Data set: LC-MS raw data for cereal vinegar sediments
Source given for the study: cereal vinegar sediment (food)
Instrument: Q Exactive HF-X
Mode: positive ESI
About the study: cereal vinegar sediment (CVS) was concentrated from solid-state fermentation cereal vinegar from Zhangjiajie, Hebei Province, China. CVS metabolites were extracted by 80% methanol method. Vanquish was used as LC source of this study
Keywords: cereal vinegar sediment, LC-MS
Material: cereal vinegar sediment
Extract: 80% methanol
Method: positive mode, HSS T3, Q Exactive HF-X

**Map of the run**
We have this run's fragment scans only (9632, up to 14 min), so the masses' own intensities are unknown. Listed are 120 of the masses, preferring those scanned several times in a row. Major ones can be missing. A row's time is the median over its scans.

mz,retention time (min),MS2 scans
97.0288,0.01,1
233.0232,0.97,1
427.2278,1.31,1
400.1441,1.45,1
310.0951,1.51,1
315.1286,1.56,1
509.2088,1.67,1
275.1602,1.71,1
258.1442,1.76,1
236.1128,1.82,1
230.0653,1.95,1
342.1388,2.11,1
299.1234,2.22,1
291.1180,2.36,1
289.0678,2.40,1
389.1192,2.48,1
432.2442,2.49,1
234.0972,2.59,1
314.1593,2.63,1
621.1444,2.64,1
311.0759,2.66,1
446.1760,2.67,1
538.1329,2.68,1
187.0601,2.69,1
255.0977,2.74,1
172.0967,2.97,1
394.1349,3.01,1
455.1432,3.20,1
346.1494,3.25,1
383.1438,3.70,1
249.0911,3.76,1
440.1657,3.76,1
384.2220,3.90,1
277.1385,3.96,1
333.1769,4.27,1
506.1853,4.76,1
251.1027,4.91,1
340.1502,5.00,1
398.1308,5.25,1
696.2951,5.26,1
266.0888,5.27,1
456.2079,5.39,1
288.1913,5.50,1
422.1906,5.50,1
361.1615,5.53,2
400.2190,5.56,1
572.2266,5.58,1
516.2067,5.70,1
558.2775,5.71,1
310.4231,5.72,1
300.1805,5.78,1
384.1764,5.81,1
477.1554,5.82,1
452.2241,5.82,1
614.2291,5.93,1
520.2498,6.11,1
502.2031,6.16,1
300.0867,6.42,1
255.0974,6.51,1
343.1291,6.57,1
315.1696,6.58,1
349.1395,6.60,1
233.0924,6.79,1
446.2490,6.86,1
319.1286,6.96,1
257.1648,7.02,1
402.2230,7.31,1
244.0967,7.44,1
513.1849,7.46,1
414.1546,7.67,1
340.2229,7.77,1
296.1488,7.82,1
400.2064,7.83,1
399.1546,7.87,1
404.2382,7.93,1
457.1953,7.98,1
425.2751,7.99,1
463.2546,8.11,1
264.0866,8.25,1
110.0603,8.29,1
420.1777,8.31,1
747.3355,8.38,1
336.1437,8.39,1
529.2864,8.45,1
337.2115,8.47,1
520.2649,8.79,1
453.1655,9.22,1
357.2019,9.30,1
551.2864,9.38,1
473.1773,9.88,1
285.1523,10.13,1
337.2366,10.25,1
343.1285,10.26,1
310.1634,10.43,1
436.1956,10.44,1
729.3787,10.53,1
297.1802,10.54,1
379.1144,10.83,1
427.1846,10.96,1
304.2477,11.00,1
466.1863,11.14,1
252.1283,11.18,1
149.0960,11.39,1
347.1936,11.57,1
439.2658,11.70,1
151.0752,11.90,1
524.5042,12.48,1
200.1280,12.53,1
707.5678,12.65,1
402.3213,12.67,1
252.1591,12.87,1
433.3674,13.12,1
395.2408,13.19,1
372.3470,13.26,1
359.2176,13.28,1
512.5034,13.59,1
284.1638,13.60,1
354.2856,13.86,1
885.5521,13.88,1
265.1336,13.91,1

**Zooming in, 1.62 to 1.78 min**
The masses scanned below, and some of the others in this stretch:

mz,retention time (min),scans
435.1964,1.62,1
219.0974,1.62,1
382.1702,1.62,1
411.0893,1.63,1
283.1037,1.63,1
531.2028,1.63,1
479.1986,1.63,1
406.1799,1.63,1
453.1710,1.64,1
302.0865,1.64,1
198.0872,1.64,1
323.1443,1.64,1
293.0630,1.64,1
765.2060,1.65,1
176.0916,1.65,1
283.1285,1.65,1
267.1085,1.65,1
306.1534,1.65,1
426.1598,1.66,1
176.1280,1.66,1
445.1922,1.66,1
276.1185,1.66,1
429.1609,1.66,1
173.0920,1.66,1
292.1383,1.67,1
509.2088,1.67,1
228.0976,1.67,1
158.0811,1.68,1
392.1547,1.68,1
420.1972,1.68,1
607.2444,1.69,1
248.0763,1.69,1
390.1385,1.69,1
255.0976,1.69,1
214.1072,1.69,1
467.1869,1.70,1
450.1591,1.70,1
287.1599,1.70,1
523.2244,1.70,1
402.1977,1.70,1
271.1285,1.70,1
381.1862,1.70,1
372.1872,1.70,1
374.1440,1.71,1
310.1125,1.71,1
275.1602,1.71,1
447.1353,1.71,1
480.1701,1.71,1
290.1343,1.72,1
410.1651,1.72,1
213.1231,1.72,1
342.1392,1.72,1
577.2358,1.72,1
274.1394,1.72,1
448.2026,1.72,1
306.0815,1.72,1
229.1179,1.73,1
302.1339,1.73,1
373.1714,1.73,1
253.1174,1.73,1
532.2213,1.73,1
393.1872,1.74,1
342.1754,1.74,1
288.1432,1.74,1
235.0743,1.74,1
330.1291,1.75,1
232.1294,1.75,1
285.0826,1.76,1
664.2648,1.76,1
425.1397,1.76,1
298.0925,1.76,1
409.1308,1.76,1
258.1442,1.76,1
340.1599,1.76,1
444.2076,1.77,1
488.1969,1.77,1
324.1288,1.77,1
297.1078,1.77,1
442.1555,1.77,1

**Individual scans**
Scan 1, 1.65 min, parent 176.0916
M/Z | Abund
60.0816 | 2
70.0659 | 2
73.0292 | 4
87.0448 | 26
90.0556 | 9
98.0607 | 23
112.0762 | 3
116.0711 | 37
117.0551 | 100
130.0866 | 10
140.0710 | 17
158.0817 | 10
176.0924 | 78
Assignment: C7H14NO4+; most likely C7H13NO4 as [M+H]+. No structure assigned. Likely class: Carboxylic acids and derivatives.
Assigned peaks: m/z 73.0292 C3H5O2+; m/z 87.0448 C4H7O2+ loss of C3H7NO2; m/z 90.0556 C3H8NO2+ loss of C4H6O2; m/z 98.0607 C5H8NO+ loss of C2H6O3; m/z 116.0711 C5H10NO2+ loss of C2H4O2; m/z 117.0551 C5H9O3+ loss of C2H5NO; m/z 130.0866 C6H12NO2+ loss of CH2O2; m/z 140.0710 C7H10NO2+ loss of 2 H2O; m/z 158.0817 C7H12NO3+ loss of H2O; m/z 176.0924 precursor
Chance of each structure for C7H13NO4 [M+H]+: Spermidic acid, O=C(O)CCCNCCC(=O)O (0.27); CC(CC(=O)O)NC(C)C(=O)O (0.11); not listed (0.62)

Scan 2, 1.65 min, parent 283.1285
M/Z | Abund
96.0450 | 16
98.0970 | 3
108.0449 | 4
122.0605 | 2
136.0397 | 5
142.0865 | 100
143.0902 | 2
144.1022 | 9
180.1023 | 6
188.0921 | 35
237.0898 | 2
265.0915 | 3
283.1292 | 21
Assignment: Best ion formula, uncertain: C13H19N2O5+.
Assigned peaks: m/z 96.0450 C5H6NO+; m/z 108.0449 C6H6NO+; m/z 136.0397 C7H6NO2+; m/z 142.0865 C7H12NO2+; m/z 144.1022 C7H14NO2+; m/z 180.1023 C10H14NO2+; m/z 188.0921 C8H14NO4+ loss of C5H5NO; m/z 283.1292 precursor

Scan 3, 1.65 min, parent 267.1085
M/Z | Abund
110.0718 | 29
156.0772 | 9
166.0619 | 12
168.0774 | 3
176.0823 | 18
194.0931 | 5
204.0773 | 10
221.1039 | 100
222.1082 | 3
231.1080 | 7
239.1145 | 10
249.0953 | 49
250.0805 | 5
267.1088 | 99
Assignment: Composition C11H15N4O4+; not identified further. Likely class: Carboxylic acids and derivatives.
Assigned peaks: m/z 110.0718 C5H8N3+; m/z 156.0772 C6H10N3O2+; m/z 166.0619 C7H8N3O2+; m/z 176.0823 C9H10N3O+ loss of C2H5NO3; m/z 194.0931 C9H12N3O2+ loss of C2H3NO2; m/z 204.0773 C10H10N3O2+ loss of CH5NO2; m/z 221.1039 C10H13N4O2+ loss of CH2O2; m/z 239.1145 C10H15N4O3+ loss of CO; m/z 267.1088 precursor
Chance of each structure: O=C1CCC(C(=O)NC(Cc2cnc[nH]2)C(=O)O)N1 as [M+H]+ (0.06); Glutamylhistidine, NC(CCC(=O)O)C(=O)NC(Cc1c[nH]cn1)C(=O)O as [M+H-H2O]+ (0.06); not listed (0.88)

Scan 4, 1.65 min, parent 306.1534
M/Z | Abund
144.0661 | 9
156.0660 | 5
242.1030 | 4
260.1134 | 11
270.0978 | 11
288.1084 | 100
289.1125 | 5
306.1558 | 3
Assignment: Mass differences fit C2H6O to 260.1134. Small ions: 144.0661 C6H10NO3+. No confident formula. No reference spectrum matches.

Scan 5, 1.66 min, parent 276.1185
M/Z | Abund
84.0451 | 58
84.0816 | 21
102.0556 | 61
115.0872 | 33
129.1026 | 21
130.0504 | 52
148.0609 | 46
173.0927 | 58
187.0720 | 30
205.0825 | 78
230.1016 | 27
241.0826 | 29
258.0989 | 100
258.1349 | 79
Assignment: Mass differences fit H2O + NH3 to 241.0826. Small ions: 173.0927 C7H13N2O3+, 148.0609 C5H10NO4+, 130.0504 C5H8NO3+, 129.1026 C6H13N2O+, 115.0872 C5H11N2O+, 102.0556 C4H8NO2+, 84.0816 C5H10N+, 84.0451 C4H6NO+. Commonly read as 84.0816 (lysine or pipecolate immonium), 84.0451 (glutamate or glutamine fragment), though other structures fit. No confident formula. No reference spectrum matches.

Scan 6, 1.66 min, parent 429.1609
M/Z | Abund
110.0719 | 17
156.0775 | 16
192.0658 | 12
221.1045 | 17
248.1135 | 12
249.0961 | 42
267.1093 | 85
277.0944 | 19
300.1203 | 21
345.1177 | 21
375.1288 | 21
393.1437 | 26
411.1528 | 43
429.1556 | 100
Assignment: Mass differences fit H2O to 411.1528, C5H7NO3 to 300.1203, C6H10O5 to 267.1093. Formula candidates: C17H25N4O9+, score 0.56. The first would be C17H24N4O9 as [M+H]+. If C17H25N4O9+: fragment formulas: 411.1528 C17H23N4O8+, 300.1203 C12H18N3O6+, 277.0944 C12H13N4O4+, 248.1135 C10H18NO6+, 221.1045 C10H13N4O2+, 192.0658 C10H10NO3+, 156.0775 C6H10N3O2+, 110.0719 C5H8N3+. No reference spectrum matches.

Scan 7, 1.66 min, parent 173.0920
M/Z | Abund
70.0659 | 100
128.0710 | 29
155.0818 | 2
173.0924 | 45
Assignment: Composition C7H13N2O3+; not identified further. Likely class: Carboxylic acids and derivatives.
Assigned peaks: m/z 70.0659 C4H8N+; m/z 128.0710 C6H10NO2+ loss of CH3NO; m/z 173.0924 precursor

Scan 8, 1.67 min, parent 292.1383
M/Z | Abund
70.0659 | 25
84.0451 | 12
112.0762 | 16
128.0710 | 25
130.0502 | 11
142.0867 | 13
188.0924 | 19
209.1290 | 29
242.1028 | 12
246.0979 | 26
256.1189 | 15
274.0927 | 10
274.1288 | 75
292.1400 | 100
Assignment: Best ion formula, uncertain: C12H22NO7+.
Assigned peaks: m/z 70.0659 C4H8N+; m/z 84.0451 C4H6NO+; m/z 112.0762 C6H10NO+; m/z 128.0710 C6H10NO2+; m/z 130.0502 C5H8NO3+; m/z 142.0867 C7H12NO2+; m/z 188.0924 C8H14NO4+; m/z 242.1028 C11H16NO5+; m/z 246.0979 C10H16NO6+ loss of C2H6O; m/z 256.1189 C12H18NO5+ loss of 2 H2O; m/z 274.1288 C12H20NO6+ loss of H2O; m/z 292.1400 precursor

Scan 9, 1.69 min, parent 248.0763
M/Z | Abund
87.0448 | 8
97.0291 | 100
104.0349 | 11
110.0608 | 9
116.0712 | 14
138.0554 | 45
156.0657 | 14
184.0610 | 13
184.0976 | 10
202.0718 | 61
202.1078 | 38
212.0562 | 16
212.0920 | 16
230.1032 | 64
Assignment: Composition C9H14NO7+; not identified further. Likely class: Carboxylic acids and derivatives.
Assigned peaks: m/z 87.0448 C4H7O2+; m/z 97.0291 C5H5O2+; m/z 104.0349 C3H6NO3+; m/z 110.0608 C6H8NO+; m/z 116.0712 C5H10NO2+; m/z 138.0554 C7H8NO2+; m/z 156.0657 C7H10NO3+ loss of C2H4O4; m/z 184.0610 C8H10NO4+ loss of CH2O2 + H2O; m/z 202.0718 C8H12NO5+ loss of CH2O2; m/z 212.0562 C9H10NO5+ loss of 2 H2O

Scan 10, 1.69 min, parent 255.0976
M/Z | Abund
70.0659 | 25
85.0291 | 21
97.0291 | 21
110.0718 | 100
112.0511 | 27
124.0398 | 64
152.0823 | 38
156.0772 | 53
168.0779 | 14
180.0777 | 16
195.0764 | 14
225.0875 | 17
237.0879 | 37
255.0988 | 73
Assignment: Best ion formula, uncertain: C11H15N2O5+.
Assigned peaks: m/z 70.0659 C4H8N+; m/z 85.0291 C4H5O2+; m/z 97.0291 C5H5O2+; m/z 124.0398 C6H6NO2+; m/z 168.0779 C9H12O3+•; m/z 195.0764 C9H11N2O3+ loss of C2H4O2; m/z 225.0875 C10H13N2O4+ loss of CH2O; m/z 237.0879 C11H13N2O4+ loss of H2O; m/z 255.0988 precursor

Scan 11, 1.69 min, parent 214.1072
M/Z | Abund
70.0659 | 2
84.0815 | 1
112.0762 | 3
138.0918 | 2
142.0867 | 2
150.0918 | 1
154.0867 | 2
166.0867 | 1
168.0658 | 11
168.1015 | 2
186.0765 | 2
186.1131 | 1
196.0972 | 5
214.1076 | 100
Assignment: Composition C10H16NO4+; not identified further.
Assigned peaks: m/z 70.0659 C4H8N+; m/z 84.0815 C5H10N+; m/z 112.0762 C6H10NO+; m/z 138.0918 C8H12NO+ loss of C2H4O3; m/z 142.0867 C7H12NO2+ loss of C3H4O2; m/z 150.0918 C9H12NO+ loss of CH2O2 + H2O; m/z 154.0867 C8H12NO2+ loss of C2H4O2; m/z 166.0867 C9H12NO2+ loss of CH4O2; m/z 168.0658 C8H10NO3+ loss of C2H6O; m/z 186.0765 C8H12NO4+ loss of C2H4; m/z 186.1131 C9H16NO3+ loss of CO; m/z 196.0972 C10H14NO3+ loss of H2O; m/z 214.1076 precursor

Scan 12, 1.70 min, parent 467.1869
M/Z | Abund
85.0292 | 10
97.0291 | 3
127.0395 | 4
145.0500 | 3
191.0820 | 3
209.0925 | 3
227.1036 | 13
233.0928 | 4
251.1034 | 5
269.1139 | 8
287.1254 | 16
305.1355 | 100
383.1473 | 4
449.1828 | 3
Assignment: Composition C18H31N2O12+; not identified further.
Assigned peaks: m/z 85.0292 C4H5O2+; m/z 227.1036 C10H15N2O4+; m/z 233.0928 C12H13N2O3+; m/z 251.1034 C12H15N2O4+; m/z 269.1139 C12H17N2O5+; m/z 287.1254 C12H19N2O6+; m/z 305.1355 C12H21N2O7+; m/z 383.1473 C17H23N2O8+

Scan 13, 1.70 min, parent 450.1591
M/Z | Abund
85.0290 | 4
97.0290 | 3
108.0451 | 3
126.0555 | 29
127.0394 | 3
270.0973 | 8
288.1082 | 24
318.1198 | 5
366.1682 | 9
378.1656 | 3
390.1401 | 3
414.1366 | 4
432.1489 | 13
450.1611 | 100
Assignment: Mass differences fit C5H8O4 to 318.1198, C6H10O5 to 288.1082, C6H12O6 to 270.0973, C12H20O10 to 126.0555. Small ions: 127.0394 C6H7O3+, 126.0555 C6H8NO2+, 108.0451 C6H6NO+, 97.0290 C5H5O2+, 85.0290 C4H5O2+. No confident formula. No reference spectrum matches.

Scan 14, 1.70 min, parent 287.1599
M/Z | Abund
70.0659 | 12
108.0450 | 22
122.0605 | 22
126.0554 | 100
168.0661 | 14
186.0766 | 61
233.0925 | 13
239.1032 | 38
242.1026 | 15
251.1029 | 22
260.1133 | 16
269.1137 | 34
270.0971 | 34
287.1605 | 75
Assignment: Mass differences fit C2H7N to 242.1026. Small ions: 168.0661 C8H10NO3+, 126.0554 C6H8NO2+, 122.0605 C7H8NO+, 108.0450 C6H6NO+, 70.0659 C4H8N+. Formula candidates: C13H23N2O5+, score 0.38. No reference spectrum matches.

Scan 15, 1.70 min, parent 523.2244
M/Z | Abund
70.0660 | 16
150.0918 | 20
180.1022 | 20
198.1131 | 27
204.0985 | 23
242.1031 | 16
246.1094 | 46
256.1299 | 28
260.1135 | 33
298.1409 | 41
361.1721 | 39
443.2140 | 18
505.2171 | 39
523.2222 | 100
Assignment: Mass differences fit H2O to 505.2171. Formula candidates: C20H35N4O12+, score 0.71. The first would be C20H34N4O12 as [M+H]+. If C20H35N4O12+: assigned product ions: 505.2171 C20H33N4O11+, 361.1721 C13H29O11+, 298.1409 C13H20N3O5+, 260.1135 C11H18NO6+, 256.1299 C11H18N3O4+, 246.1094 C9H16N3O5+, 242.1031 C11H16NO5+, 204.0985 C7H14N3O4+, 198.1131 C10H16NO3+, 180.1022 C10H14NO2+, 150.0918 C9H12NO+, 70.0660 C4H8N+. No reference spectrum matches.

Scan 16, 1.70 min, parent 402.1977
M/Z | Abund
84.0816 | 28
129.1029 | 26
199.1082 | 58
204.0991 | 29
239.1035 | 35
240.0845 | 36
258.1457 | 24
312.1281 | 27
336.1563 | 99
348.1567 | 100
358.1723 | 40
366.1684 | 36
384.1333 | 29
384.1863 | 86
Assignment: Best ion formula, uncertain: C16H28N5O7+. Another ion of the same compound would help confirm this.
Assigned peaks: m/z 84.0816 C5H10N+; m/z 129.1029 C6H13N2O+; m/z 199.1082 C9H15N2O3+; m/z 204.0991 C7H14N3O4+; m/z 239.1035 C11H15N2O4+; m/z 240.0845 C6H14N3O7+; m/z 258.1457 C11H20N3O4+

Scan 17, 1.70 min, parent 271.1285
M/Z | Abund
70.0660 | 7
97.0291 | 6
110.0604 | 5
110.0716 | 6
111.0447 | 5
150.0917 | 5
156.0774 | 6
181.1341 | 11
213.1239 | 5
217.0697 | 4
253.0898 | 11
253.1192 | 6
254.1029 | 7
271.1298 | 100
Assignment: Best ion formula, uncertain: C12H19N2O5+.
Assigned peaks: m/z 70.0660 C4H8N+; m/z 97.0291 C5H5O2+; m/z 110.0604 C6H8NO+; m/z 111.0447 C6H7O2+; m/z 150.0917 C9H12NO+; m/z 181.1341 C10H17N2O+ loss of C2H2O4; m/z 213.1239 C10H17N2O3+ loss of C2H2O2; m/z 253.1192 C12H17N2O4+ loss of H2O; m/z 254.1029 C12H16NO5+ loss of NH3; m/z 271.1298 precursor

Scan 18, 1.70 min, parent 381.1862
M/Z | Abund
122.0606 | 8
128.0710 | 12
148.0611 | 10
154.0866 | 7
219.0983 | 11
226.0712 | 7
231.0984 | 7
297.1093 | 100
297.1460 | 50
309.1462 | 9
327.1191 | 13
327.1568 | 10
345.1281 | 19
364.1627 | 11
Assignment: Best ion formula, uncertain: C15H29N2O9+. The call may need more than this one scan.
Assigned peaks: m/z 122.0606 C7H8NO+; m/z 128.0710 C6H10NO2+; m/z 148.0611 C5H10NO4+; m/z 154.0866 C8H12NO2+; m/z 219.0983 C8H15N2O5+; m/z 231.0984 C9H15N2O5+; m/z 297.1093 C13H17N2O6+; m/z 297.1460 C14H21N2O5+; m/z 309.1462 C15H21N2O5+; m/z 327.1568 C15H23N2O6+ loss of 3 H2O; m/z 364.1627 C15H26NO9+ loss of NH3

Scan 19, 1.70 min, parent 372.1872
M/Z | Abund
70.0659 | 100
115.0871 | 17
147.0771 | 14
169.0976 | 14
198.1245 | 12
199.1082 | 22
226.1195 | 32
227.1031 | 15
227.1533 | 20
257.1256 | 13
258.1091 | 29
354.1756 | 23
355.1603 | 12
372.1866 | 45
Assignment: Formula candidates: C15H26N5O6+, score 0.87. The first would be C15H25N5O6 as [M+H]+. If C15H26N5O6+: fragments: 258.1091 C10H16N3O5+, 257.1256 C10H17N4O4+, 227.1031 C10H15N2O4+, 226.1195 C10H16N3O3+, 199.1082 C9H15N2O3+, 198.1245 C9H16N3O2+, 169.0976 C8H13N2O2+, 147.0771 C5H11N2O3+, 115.0871 C5H11N2O+, 70.0659 C4H8N+. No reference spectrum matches.

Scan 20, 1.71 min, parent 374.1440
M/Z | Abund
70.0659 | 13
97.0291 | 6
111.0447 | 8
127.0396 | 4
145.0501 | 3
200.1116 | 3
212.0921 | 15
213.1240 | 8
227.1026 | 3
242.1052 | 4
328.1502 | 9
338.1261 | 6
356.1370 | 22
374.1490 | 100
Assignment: Mass differences fit C6H10O5 to 212.0921. Small ions: 145.0501 C6H9O4+, 127.0396 C6H7O3+, 111.0447 C6H7O2+, 97.0291 C5H5O2+, 70.0659 C4H8N+. Commonly read as 70.0659 (proline immonium), though other structures fit. Formula candidates: C13H26N3NaO6P+, score 0.21. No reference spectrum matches.

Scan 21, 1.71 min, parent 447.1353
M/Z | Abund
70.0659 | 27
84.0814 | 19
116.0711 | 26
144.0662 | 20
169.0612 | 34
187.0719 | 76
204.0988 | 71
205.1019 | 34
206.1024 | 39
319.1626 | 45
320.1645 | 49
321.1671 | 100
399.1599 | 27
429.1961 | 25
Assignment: Small ions: 169.0612 C7H9N2O3+, 144.0662 C6H10NO3+, 116.0711 C5H10NO2+, 84.0814 C5H10N+, 70.0659 C4H8N+. Commonly read as 84.0814 (lysine or pipecolate immonium), 70.0659 (proline immonium), though other structures fit. No confident formula. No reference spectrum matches.

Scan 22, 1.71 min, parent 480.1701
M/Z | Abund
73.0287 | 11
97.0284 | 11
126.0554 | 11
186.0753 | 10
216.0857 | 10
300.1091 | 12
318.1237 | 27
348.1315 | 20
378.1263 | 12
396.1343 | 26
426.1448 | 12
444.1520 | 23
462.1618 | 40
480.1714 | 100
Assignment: Mass differences fit H2O to 462.1618, 2 H2O to 444.1520, C6H12O6 to 300.1091. Small ions: 126.0554 C6H8NO2+, 97.0284 C5H5O2+, 73.0287 C3H5O2+. No confident formula. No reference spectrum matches.

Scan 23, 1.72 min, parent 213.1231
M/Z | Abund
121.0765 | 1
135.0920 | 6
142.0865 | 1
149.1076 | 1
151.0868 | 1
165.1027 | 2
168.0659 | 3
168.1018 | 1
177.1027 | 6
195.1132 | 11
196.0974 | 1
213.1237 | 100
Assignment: Composition C10H17N2O3+; not identified further.
Assigned peaks: m/z 121.0765 C7H9N2+ loss of C3H8O3; m/z 135.0920 C8H11N2+ loss of C2H6O3; m/z 142.0865 C7H12NO2+ loss of C3H5NO; m/z 149.1076 C9H13N2+ loss of CH2O2 + H2O; m/z 151.0868 C8H11N2O+ loss of C2H6O2; m/z 165.1027 C9H13N2O+ loss of CH4O2; m/z 168.0659 C8H10NO3+ loss of C2H7N; m/z 168.1018 C9H14NO2+ loss of CH3NO; m/z 177.1027 C10H13N2O+ loss of 2 H2O; m/z 195.1132 C10H15N2O2+ loss of H2O; m/z 196.0974 C10H14NO3+ loss of NH3; m/z 213.1237 precursor

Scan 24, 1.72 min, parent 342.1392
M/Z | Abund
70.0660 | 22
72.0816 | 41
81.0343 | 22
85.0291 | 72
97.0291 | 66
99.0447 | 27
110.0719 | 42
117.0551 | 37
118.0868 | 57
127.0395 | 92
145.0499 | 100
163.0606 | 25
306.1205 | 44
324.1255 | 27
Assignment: Composition C12H24NO10+; not identified further.
Assigned peaks: m/z 81.0343 C5H5O+; m/z 85.0291 C4H5O2+; m/z 97.0291 C5H5O2+; m/z 99.0447 C5H7O2+; m/z 117.0551 C5H9O3+; m/z 127.0395 C6H7O3+; m/z 145.0499 C6H9O4+; m/z 163.0606 C6H11O5+; m/z 306.1205 C12H20NO8+ loss of 2 H2O

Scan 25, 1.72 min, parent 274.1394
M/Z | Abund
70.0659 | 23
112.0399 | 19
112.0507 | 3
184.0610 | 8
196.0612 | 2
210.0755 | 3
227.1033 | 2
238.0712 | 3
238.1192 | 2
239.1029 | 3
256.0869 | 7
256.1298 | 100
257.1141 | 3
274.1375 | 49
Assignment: Composition C11H20N3O5+; not identified further.
Assigned peaks: m/z 70.0659 C4H8N+; m/z 112.0399 C5H6NO2+; m/z 184.0610 C8H10NO4+ loss of C3H10N2O; m/z 256.1298 C11H18N3O4+ loss of H2O

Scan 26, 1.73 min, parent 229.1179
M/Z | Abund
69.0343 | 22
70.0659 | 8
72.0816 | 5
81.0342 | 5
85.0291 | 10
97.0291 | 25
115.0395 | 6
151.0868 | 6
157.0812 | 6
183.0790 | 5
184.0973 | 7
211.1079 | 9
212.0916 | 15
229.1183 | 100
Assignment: Composition C10H17N2O4+; not identified further.
Assigned peaks: m/z 69.0343 C4H5O+; m/z 70.0659 C4H8N+; m/z 72.0816 C4H10N+; m/z 81.0342 C5H5O+; m/z 85.0291 C4H5O2+; m/z 97.0291 C5H5O2+; m/z 115.0395 C5H7O3+; m/z 151.0868 C8H11N2O+ loss of C2H6O3; m/z 184.0973 C9H14NO3+ loss of CH3NO; m/z 211.1079 C10H15N2O3+ loss of H2O; m/z 229.1183 precursor

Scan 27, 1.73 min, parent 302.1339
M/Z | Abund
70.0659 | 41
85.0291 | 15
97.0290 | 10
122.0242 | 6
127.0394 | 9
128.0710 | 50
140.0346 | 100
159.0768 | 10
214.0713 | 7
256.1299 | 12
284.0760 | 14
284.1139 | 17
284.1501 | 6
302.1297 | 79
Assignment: Mass differences fit CH2O2 to 256.1299. Formula candidates: C12H20N3O6+, score 0.83. The first would be C12H19N3O6 as [M+H]+. If C12H20N3O6+: fragments: 256.1299 C11H18N3O4+, 214.0713 C9H12NO5+, 159.0768 C6H11N2O3+, 140.0346 C6H6NO3+, 128.0710 C6H10NO2+, 127.0394 C6H7O3+, 122.0242 C6H4NO2+, 97.0290 C5H5O2+, 85.0291 C4H5O2+, 70.0659 C4H8N+. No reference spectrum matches.

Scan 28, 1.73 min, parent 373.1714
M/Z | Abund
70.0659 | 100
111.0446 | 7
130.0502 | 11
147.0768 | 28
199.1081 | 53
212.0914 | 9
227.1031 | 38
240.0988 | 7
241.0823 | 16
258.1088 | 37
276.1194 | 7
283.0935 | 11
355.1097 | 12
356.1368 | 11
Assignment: C15H25N4O7+; most likely C15H24N4O7 as [M+H]+. No structure assigned. Likely class: Carboxylic acids and derivatives.
Assigned peaks: m/z 70.0659 C4H8N+; m/z 111.0446 C6H7O2+; m/z 130.0502 C5H8NO3+; m/z 147.0768 C5H11N2O3+; m/z 199.1081 C9H15N2O3+; m/z 227.1031 C10H15N2O4+; m/z 240.0988 C10H14N3O4+; m/z 241.0823 C10H13N2O5+; m/z 258.1088 C10H16N3O5+; m/z 276.1194 C10H18N3O6+ loss of C5H7NO; m/z 283.0935 C12H15N2O6+ loss of C3H10N2O

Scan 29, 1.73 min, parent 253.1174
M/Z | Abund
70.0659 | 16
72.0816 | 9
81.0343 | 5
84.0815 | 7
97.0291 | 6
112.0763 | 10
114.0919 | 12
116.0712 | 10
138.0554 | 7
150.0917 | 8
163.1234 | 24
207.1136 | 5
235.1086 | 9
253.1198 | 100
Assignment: Composition C12H17N2O4+; not identified further.
Assigned peaks: m/z 70.0659 C4H8N+; m/z 72.0816 C4H10N+; m/z 81.0343 C5H5O+; m/z 84.0815 C5H10N+; m/z 97.0291 C5H5O2+; m/z 112.0763 C6H10NO+; m/z 114.0919 C6H12NO+; m/z 116.0712 C5H10NO2+; m/z 138.0554 C7H8NO2+; m/z 150.0917 C9H12NO+; m/z 163.1234 C10H15N2+ loss of C2H2O4; m/z 207.1136 C11H15N2O2+ loss of CH2O2; m/z 235.1086 C12H15N2O3+ loss of H2O; m/z 253.1198 precursor

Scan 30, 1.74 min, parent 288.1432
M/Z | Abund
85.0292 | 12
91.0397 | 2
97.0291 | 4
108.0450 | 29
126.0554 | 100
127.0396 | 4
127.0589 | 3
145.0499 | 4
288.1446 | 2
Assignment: Composition C13H22NO6+; not identified further.
Assigned peaks: m/z 85.0292 C4H5O2+; m/z 108.0450 C6H6NO+; m/z 126.0554 C6H8NO2+; m/z 127.0396 C6H7O3+; m/z 145.0499 C6H9O4+; m/z 288.1446 precursor

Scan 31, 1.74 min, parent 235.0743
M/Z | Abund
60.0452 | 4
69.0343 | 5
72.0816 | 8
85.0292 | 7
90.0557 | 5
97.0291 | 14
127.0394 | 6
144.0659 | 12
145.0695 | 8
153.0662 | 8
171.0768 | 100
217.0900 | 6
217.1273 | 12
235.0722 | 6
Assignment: Formula C8H14N2O4S ([M+H]+), rings plus double bonds: 3. No structure assigned.
Assigned peaks: m/z 60.0452 C2H6NO+; m/z 69.0343 C4H5O+; m/z 72.0816 C4H10N+; m/z 85.0292 C4H5O2+; m/z 90.0557 C3H8NO2+; m/z 97.0291 C5H5O2+; m/z 127.0394 C6H7O3+; m/z 144.0659 C6H10NO3+ loss of C2H5NOS; m/z 145.0695 C7H13OS+ loss of CH2N2O3; m/z 153.0662 C7H9N2O2+; m/z 171.0768 C7H11N2O3+ loss of CH4OS

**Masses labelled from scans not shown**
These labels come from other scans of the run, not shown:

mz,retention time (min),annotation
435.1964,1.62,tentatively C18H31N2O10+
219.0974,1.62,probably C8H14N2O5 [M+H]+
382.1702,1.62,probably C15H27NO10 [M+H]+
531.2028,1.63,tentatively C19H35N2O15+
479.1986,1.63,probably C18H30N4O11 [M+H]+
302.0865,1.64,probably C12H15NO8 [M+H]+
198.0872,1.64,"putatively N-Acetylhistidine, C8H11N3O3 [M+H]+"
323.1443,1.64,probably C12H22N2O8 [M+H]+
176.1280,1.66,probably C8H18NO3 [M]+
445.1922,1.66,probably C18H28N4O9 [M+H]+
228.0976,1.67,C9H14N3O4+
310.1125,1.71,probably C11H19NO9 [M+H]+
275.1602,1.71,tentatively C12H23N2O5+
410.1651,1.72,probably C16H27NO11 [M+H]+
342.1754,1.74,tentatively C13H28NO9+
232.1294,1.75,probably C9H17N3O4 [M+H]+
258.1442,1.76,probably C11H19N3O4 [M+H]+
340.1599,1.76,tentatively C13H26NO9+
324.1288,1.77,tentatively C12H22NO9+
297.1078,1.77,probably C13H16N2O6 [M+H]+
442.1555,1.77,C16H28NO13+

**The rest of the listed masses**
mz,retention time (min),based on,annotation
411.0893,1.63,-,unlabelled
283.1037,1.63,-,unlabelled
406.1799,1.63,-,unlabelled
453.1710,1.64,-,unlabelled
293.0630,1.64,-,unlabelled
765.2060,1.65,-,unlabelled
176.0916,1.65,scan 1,probably C7H13NO4 [M+H]+
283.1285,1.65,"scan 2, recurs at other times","tentatively C13H19N2O5+ (perhaps background, or a peak's tail)"
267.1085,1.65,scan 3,C11H15N4O4+
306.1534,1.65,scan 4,unlabelled
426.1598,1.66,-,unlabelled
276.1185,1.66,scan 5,unlabelled
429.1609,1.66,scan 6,unlabelled
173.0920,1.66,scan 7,C7H13N2O3+
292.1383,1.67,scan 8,tentatively C12H22NO7+
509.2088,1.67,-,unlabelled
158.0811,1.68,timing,probably [M+H-H2O]+ of the molecule that gives 176.0916 (C7H13NO4)
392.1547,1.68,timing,probably [M+H-H2O]+ of the molecule that gives 410.1651 (C16H27NO11)
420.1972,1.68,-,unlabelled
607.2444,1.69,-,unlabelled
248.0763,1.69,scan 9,C9H14NO7+
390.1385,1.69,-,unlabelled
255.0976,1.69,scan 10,tentatively C11H15N2O5+
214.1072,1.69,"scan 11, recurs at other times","C10H16NO4+ (perhaps background, or a peak's tail)"
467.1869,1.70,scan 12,C18H31N2O12+
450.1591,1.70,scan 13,unlabelled
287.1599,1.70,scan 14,unlabelled
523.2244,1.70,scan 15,unlabelled
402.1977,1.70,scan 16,tentatively C16H28N5O7+
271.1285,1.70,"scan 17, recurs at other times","tentatively C12H19N2O5+ (perhaps background, or a peak's tail)"
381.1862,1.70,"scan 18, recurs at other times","tentatively C15H29N2O9+ (perhaps background, or a peak's tail)"
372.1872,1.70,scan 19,unlabelled
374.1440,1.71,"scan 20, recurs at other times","unlabelled (perhaps background, or a peak's tail)"
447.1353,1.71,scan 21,unlabelled
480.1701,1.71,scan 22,unlabelled
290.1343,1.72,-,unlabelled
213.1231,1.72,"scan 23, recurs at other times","C10H17N2O3+ (perhaps background, or a peak's tail)"
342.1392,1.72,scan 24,C12H24NO10+
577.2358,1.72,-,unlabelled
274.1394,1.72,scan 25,C11H20N3O5+
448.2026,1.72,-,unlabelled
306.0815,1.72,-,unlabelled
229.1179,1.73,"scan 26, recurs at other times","C10H17N2O4+ (perhaps background, or a peak's tail)"
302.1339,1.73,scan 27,unlabelled
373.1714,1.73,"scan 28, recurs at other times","probably C15H24N4O7 [M+H]+ (perhaps background, or a peak's tail)"
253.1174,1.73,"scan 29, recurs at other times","C12H17N2O4+ (perhaps background, or a peak's tail)"
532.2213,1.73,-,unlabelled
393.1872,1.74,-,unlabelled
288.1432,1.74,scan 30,C13H22NO6+
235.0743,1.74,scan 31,probably C8H14N2O4S [M+H]+
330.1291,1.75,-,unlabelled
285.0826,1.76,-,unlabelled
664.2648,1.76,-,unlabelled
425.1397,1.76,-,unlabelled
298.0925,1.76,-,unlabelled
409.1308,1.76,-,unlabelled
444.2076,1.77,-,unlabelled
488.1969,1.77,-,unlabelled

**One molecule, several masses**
- At 1.65 min, 2 masses probably come from one molecule, C7H13NO4: 176.0916 [M+H]+ and 158.0811 [M+H-H2O]+.
- At 1.72 min, 2 masses probably come from one molecule, C16H27NO11: 410.1651 [M+H]+ and 392.1547 [M+H-H2O]+.